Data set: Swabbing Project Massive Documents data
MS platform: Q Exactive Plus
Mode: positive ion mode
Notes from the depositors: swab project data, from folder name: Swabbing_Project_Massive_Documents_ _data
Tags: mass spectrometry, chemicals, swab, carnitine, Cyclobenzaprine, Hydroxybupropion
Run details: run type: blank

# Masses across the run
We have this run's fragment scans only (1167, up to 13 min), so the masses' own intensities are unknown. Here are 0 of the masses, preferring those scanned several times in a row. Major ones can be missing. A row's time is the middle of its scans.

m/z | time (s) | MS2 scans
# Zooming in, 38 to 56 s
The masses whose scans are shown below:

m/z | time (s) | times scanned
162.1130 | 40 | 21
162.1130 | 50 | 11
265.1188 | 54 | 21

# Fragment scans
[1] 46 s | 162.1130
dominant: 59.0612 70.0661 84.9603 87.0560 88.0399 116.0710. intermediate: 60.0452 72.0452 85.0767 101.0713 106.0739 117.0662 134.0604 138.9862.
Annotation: Composition C7H16NO3+; not identified further.

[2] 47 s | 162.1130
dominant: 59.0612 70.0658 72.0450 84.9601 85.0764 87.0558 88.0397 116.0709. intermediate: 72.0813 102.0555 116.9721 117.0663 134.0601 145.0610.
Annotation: Composition C7H16NO3+; not identified further.

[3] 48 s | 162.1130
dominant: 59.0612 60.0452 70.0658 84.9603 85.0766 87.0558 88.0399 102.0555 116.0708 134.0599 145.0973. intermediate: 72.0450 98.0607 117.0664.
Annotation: Composition C7H16NO3+; not identified further.

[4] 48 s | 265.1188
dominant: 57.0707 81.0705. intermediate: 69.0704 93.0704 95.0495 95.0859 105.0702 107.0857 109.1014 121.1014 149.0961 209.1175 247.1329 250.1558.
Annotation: Composition C13H17N2O4+; not identified further. A better scan would help confirm this.
Peak assignments:
  209.1175 C12H17O3+
  149.0961 C10H13O+
  121.1014 C9H13+
  109.1014 C8H13+
  107.0857 C8H11+
  105.0702 C8H9+
  95.0859 C7H11+
  95.0495 C6H7O+
  93.0704 C7H9+
  81.0705 C6H9+
  69.0704 C5H9+
  57.0707 C4H9+

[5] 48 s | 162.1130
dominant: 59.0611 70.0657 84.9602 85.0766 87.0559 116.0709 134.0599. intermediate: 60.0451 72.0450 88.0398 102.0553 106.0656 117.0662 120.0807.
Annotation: Composition C7H16NO3+; not identified further.

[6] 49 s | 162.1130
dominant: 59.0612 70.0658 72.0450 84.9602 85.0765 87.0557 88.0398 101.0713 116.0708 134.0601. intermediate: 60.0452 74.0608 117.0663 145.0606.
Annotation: Composition C7H16NO3+; not identified further.

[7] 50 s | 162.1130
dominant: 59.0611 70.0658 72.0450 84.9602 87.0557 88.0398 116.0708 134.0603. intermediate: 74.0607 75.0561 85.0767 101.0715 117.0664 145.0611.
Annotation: Composition C7H16NO3+; not identified further.

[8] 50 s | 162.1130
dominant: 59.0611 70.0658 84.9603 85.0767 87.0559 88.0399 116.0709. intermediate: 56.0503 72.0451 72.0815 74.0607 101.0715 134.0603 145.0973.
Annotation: Composition C7H16NO3+; not identified further.

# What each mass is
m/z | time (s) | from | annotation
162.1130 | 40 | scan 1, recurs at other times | probably C7H16NO3+ (perhaps background, or a peak's tail)
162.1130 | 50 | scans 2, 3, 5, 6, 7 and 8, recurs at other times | probably C7H16NO3+ (perhaps background, or a peak's tail)
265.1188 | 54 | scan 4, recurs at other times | probably C13H17N2O4+ (perhaps background, or a peak's tail)